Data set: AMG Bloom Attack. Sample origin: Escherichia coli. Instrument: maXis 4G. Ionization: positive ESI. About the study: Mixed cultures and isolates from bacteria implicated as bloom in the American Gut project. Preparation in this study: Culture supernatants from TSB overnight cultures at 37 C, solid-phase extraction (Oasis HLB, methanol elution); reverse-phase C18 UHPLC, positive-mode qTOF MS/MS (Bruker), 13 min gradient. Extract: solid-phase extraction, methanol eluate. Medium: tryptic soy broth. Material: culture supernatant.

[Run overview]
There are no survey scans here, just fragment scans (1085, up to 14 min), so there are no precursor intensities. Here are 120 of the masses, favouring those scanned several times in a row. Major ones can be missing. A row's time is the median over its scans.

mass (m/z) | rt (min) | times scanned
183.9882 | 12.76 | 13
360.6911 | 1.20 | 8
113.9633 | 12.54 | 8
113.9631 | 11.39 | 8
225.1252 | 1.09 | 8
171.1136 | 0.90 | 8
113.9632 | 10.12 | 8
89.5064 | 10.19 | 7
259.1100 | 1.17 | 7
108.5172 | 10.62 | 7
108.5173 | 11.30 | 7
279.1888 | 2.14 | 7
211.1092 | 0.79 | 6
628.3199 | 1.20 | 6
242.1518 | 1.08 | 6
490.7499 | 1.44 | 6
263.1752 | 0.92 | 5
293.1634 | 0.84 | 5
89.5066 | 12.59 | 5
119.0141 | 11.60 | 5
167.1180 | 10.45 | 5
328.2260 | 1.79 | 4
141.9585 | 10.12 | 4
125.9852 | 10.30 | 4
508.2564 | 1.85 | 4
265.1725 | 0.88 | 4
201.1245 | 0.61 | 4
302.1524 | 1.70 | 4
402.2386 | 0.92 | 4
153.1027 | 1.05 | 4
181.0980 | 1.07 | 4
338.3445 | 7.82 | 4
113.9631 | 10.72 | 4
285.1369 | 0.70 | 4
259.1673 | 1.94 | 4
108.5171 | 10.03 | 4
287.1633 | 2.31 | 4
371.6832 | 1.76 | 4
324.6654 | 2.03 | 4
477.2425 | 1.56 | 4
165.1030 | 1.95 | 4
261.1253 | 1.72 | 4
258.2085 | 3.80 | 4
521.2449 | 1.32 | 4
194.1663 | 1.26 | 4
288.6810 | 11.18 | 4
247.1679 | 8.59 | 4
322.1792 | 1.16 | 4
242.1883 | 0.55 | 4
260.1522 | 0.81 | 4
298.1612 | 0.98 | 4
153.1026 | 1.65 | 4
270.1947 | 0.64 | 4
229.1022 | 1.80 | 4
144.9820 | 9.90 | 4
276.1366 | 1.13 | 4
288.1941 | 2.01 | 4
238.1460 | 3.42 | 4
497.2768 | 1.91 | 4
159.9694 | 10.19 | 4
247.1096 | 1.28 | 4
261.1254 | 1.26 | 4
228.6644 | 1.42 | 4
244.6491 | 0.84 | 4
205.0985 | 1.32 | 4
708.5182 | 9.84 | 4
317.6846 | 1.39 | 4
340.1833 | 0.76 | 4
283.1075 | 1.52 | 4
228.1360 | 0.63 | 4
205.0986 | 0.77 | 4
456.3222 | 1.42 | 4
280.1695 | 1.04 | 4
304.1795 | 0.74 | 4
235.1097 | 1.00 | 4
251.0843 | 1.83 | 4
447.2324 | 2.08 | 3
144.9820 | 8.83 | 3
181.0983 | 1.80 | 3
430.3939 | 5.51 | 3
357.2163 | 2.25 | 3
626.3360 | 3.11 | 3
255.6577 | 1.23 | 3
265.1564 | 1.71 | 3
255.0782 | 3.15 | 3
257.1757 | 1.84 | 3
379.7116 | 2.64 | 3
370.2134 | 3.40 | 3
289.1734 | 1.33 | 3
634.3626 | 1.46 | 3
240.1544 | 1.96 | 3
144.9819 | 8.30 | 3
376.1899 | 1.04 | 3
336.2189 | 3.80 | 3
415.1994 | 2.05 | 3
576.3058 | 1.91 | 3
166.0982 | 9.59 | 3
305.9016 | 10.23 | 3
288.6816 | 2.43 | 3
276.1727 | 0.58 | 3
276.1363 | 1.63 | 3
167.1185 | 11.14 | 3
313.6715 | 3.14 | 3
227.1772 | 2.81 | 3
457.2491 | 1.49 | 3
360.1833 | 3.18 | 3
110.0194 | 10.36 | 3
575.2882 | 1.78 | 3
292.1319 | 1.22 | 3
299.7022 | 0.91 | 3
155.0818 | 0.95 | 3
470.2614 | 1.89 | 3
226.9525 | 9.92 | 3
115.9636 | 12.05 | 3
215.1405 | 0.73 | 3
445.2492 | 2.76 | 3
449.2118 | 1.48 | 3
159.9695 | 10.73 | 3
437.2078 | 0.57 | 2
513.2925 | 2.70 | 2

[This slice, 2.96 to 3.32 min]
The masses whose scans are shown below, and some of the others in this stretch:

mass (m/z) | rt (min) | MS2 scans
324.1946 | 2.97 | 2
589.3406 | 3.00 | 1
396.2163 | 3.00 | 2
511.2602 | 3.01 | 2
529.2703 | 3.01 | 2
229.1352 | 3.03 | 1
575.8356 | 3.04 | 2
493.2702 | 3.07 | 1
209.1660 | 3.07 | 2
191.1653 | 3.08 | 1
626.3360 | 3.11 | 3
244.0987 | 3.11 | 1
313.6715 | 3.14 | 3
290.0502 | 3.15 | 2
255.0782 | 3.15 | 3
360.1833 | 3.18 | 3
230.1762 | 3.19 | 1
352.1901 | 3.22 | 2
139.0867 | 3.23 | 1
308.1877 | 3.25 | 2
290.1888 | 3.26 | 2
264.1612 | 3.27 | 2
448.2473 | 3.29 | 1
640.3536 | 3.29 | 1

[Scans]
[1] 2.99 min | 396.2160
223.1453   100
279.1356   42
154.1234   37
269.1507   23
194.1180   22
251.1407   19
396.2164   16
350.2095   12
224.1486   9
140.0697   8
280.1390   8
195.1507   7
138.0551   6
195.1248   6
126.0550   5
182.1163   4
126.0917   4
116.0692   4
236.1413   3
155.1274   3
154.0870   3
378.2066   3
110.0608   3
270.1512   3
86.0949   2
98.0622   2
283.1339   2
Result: Likely formula C19H29N3O6 ([M+H]+, ion C19H30N3O6+). (p = 0.75). Likely class: Carboxylic acids and derivatives.
Peaks:
- 126.0550: C6H8NO2+
- 138.0551: C7H8NO2+
- 140.0697: C7H10NO2+
- 154.1234: C9H16NO+
- 182.1163: C10H16NO2+
- 194.1180: C11H16NO2+
- 195.1507: C11H19N2O+
- 223.1453: C12H19N2O2+
- 279.1356: C14H19N2O4+
- 350.2095: C18H28N3O4+ (loss of CH2O2)
- 396.2164: C19H30N3O6+ (precursor)

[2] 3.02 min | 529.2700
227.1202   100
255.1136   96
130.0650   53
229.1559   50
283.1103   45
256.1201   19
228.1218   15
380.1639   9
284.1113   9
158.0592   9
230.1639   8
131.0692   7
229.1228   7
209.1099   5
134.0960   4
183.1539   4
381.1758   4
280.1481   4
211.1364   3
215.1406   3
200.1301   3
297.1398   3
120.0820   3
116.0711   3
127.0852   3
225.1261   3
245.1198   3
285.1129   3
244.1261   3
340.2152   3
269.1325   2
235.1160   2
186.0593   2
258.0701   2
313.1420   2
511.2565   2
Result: Best ion formula, uncertain: C27H37N4O7+. This ion alone may not settle the call. (p = 0.69).
Peaks:
- 130.0650: C9H8N+
- 134.0960: C9H12N+
- 158.0592: C10H8NO+
- 230.1639: C14H20N3+
- 255.1136: C15H15N2O2+
- 380.1639: C26H22NO2+

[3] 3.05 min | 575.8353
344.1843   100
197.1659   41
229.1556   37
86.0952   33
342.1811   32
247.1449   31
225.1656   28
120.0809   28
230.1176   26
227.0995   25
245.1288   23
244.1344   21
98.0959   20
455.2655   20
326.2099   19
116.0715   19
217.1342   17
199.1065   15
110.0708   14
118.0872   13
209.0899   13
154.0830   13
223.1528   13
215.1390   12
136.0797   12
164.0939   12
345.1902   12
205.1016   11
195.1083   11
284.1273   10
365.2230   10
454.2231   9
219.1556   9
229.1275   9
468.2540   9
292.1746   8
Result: By mass alone: 120.0809 C8H10N+, 118.0872 C5H12NO2+, 116.0715 C5H10NO2+, 98.0959 C6H12N+, 86.0952 C5H12N+. Often a marker: 120.0809 (phenylalanine immonium), 86.0952 (leucine or isoleucine immonium); isomers are possible.

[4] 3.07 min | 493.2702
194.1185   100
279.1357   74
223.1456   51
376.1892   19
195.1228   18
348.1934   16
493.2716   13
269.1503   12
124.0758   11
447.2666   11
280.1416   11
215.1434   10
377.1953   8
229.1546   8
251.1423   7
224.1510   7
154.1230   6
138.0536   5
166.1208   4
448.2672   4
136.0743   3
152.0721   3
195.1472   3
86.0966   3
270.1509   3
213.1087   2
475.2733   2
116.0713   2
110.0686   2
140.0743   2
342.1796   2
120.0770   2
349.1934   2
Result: Likely formula C24H36N4O7 ([M+H]+, ion C24H37N4O7+). (p = 0.87).
Peaks:
- 124.0758: C7H10NO+
- 154.1230: C9H16NO+
- 194.1185: C11H16NO2+
- 215.1434: C15H19O+
- 229.1546: C11H21N2O3+
- 251.1423: C18H19O+
- 269.1503: C13H21N2O4+
- 279.1357: C14H19N2O4+

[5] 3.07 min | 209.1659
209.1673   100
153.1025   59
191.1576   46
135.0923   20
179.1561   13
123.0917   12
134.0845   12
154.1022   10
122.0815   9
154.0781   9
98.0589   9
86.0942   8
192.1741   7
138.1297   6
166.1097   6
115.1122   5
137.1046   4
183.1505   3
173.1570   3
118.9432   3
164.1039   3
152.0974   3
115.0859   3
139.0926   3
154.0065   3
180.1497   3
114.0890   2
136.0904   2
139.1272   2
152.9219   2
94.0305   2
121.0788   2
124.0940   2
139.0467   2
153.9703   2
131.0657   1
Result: Losses from the precursor: CH2O to 179.1561, C4H8 to 153.1025. By mass alone: 123.0917 C7H11N2+.

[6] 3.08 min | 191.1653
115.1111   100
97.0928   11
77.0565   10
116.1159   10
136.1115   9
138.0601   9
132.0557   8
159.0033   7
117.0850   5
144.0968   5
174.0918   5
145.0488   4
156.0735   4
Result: Likely formula C10H22O3 ([M+H]+, ion C10H23O3+). (p = 0.89). Likely class: Organooxygen compounds. This scan alone may not settle the call.
Peaks:
- 115.1111: C7H15O+ (loss of C3H8O2)
Chance of each structure for C10H22O3 [M+H]+:
- 1-(1-butoxypropan-2-yloxy)propan-2-ol, CCCCOCC(C)OCC(C)O (13%)
- none of these (87%)

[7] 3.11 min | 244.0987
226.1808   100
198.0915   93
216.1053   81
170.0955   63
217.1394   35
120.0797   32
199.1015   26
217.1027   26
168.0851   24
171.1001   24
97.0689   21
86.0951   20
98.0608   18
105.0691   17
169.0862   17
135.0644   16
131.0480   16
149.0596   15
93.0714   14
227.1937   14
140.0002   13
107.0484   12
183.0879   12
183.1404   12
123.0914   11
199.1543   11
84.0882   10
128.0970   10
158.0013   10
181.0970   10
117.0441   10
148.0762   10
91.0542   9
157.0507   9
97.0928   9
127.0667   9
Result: Best ion formula, uncertain: C14H14NO3+. This scan alone may not settle the call.

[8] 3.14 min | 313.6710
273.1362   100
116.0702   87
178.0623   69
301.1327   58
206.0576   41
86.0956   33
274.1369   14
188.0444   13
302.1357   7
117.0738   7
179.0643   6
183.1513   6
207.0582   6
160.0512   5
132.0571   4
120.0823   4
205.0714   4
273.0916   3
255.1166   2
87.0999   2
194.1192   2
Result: By mass alone: 86.0956 C5H12N+. Often a marker: 86.0956 (leucine or isoleucine immonium); isomers are possible.

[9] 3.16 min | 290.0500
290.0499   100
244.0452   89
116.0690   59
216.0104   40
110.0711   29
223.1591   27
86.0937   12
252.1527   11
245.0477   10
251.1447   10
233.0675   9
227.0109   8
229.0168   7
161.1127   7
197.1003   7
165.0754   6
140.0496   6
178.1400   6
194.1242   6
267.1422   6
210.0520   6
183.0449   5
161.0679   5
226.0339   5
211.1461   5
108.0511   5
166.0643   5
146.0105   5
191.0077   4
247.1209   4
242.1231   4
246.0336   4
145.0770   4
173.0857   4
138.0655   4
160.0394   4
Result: The ion is C14H12NO4S+. This scan alone may not settle the call.

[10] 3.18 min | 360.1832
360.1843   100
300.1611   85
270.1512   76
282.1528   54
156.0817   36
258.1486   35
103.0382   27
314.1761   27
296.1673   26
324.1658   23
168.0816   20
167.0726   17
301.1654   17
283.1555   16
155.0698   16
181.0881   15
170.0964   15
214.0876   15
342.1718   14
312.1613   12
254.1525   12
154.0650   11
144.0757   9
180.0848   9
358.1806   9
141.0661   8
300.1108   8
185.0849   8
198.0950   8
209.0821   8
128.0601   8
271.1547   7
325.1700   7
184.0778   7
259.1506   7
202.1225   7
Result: Losses from the precursor: H2O to 342.1718, CH2O2 to 314.1761, C2H4O2 to 300.1611, CH2O2 + H2O to 296.1673. Tentative formulas, best first: C17H30NO5S+ 0.51. Top candidate: [M+H]+ of C17H29NO5S. Assuming C17H30NO5S+: assigned product ions: 342.1718 C17H28NO4S+, 314.1761 C16H28NO3S+, 312.1613 C16H26NO3S+, 300.1611 C15H26NO3S+, 296.1673 C16H26NO2S+, 282.1528 C15H24NO2S+, 258.1486 C16H20NO2+, 254.1525 C17H20NO+, 214.0876 C10H16NO2S+, 198.0950 C10H16NOS+, 184.0778 C9H14NOS+, 181.0881 C7H17O3S+, 170.0964 C12H12N+, 168.0816 C12H10N+, 167.0726 C6H15O3S+, 156.0817 C11H10N+, 155.0698 C8H11O3+, 154.0650 C11H8N+, 103.0382 C4H7O3+.

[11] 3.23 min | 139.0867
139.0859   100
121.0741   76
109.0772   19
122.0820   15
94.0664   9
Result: Likely formula C7H10N2O ([M+H]+, ion C7H11N2O+).

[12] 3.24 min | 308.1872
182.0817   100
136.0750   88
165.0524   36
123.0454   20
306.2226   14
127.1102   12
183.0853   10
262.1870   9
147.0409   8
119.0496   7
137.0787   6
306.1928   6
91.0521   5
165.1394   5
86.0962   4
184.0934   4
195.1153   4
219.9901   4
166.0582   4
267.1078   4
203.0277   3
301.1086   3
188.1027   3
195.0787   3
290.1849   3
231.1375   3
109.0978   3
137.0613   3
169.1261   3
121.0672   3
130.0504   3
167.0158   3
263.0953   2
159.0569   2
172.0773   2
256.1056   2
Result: Tentatively Tyr-C8:0, CCCCCCCC(=O)NC(Cc1ccc(O)cc1)C(=O)O or a related isomer (C17H25NO4, [M+H]+). This scan alone may not settle the call. (p = 0.70).
Peaks:
- 86.0962: C5H12N+
- 119.0496: C8H7O+
- 123.0454: C7H7O2+
- 127.1102: C8H15O+
- 136.0750: C8H10NO+
- 182.0817: C9H12NO3+
Chance of each structure for C17H25NO4 [M+H]+:
- Tyr-C8:0, CCCCCCCC(=O)NC(Cc1ccc(O)cc1)C(=O)O (38%)
- none of these (62%)

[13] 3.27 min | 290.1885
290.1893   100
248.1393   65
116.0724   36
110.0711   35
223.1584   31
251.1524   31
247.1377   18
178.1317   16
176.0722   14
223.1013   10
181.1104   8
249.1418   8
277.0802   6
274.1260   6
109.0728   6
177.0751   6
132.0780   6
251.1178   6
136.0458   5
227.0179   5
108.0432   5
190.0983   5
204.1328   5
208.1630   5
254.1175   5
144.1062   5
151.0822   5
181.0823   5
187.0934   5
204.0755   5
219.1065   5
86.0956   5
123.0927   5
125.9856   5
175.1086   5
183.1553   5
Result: Losses from the precursor: C3H6 to 248.1393. By mass alone: 123.0927 C7H11N2+, 86.0956 C5H12N+.

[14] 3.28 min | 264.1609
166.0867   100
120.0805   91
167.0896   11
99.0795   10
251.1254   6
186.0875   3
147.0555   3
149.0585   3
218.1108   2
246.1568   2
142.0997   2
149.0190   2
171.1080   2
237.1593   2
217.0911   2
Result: Tentatively Phe-C6:0, CCCCCC(=O)NC(Cc1ccccc1)C(=O)O (C15H21NO3, [M+H]+). (p = 0.64). Likely class: Carboxylic acids and derivatives.
Peaks:
- 99.0795: C6H11O+
- 120.0805: C8H10N+
- 166.0867: C9H12NO2+ (loss of C6H10O)
Chance of each structure for C15H21NO3 [M+H]+:
- Phe-C6:0, CCCCCC(=O)NC(Cc1ccccc1)C(=O)O (64%)
- 2-(4-methylpentanoylamino)-3-phenylpropanoic acid, CC(C)CCC(=O)NC(Cc1ccccc1)C(=O)O (7%)
- none of these (29%)

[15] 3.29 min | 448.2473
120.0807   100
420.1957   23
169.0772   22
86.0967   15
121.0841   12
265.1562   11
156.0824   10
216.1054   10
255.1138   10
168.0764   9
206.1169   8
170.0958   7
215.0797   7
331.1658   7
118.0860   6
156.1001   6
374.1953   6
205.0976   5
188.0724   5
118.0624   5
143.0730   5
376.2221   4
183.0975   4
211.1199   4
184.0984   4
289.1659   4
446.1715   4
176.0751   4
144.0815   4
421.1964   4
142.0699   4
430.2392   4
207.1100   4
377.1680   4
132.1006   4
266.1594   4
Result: By mass alone: 120.0807 C8H10N+, 118.0860 C5H12NO2+, 86.0967 C5H12N+. Often a marker: 120.0807 (phenylalanine immonium); isomers are possible. Tentative formulas, best first: C20H38N3O6S+ 0.21.

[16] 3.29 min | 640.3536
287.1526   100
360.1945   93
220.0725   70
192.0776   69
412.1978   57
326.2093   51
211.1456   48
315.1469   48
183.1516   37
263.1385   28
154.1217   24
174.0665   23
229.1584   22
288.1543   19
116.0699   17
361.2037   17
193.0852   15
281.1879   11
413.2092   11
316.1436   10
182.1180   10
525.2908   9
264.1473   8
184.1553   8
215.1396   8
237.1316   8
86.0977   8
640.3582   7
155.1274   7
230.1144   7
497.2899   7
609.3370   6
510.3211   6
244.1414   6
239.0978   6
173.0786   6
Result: By mass alone: 116.0699 C5H10NO2+, 86.0977 C5H12N+.

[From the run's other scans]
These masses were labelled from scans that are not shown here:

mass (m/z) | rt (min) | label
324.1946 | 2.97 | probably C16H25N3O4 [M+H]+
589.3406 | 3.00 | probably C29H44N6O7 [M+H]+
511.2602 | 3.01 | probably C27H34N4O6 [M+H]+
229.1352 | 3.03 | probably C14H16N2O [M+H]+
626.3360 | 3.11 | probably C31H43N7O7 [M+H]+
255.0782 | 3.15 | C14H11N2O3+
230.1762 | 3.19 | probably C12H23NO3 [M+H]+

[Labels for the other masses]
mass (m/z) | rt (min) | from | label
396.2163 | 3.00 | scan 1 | probably C19H29N3O6 [M+H]+
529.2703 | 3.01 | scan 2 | tentatively C27H37N4O7+
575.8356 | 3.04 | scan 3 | unknown
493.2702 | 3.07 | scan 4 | probably C24H36N4O7 [M+H]+
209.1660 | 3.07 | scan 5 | unknown
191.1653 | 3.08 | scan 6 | probably C10H22O3 [M+H]+
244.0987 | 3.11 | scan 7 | tentatively C14H14NO3+
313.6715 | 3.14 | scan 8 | unknown
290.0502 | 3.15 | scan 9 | probably C14H12NO4S+
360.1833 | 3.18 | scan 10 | unknown
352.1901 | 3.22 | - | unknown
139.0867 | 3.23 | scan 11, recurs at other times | probably C7H10N2O [M+H]+ (perhaps background, or a peak's tail)
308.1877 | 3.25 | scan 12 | tentatively Tyr-C8:0 or an isomer, C17H25NO4 [M+H]+
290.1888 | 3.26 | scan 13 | unknown
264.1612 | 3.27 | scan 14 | tentatively Phe-C6:0, C15H21NO3 [M+H]+
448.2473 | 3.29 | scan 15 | unknown
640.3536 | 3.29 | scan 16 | unknown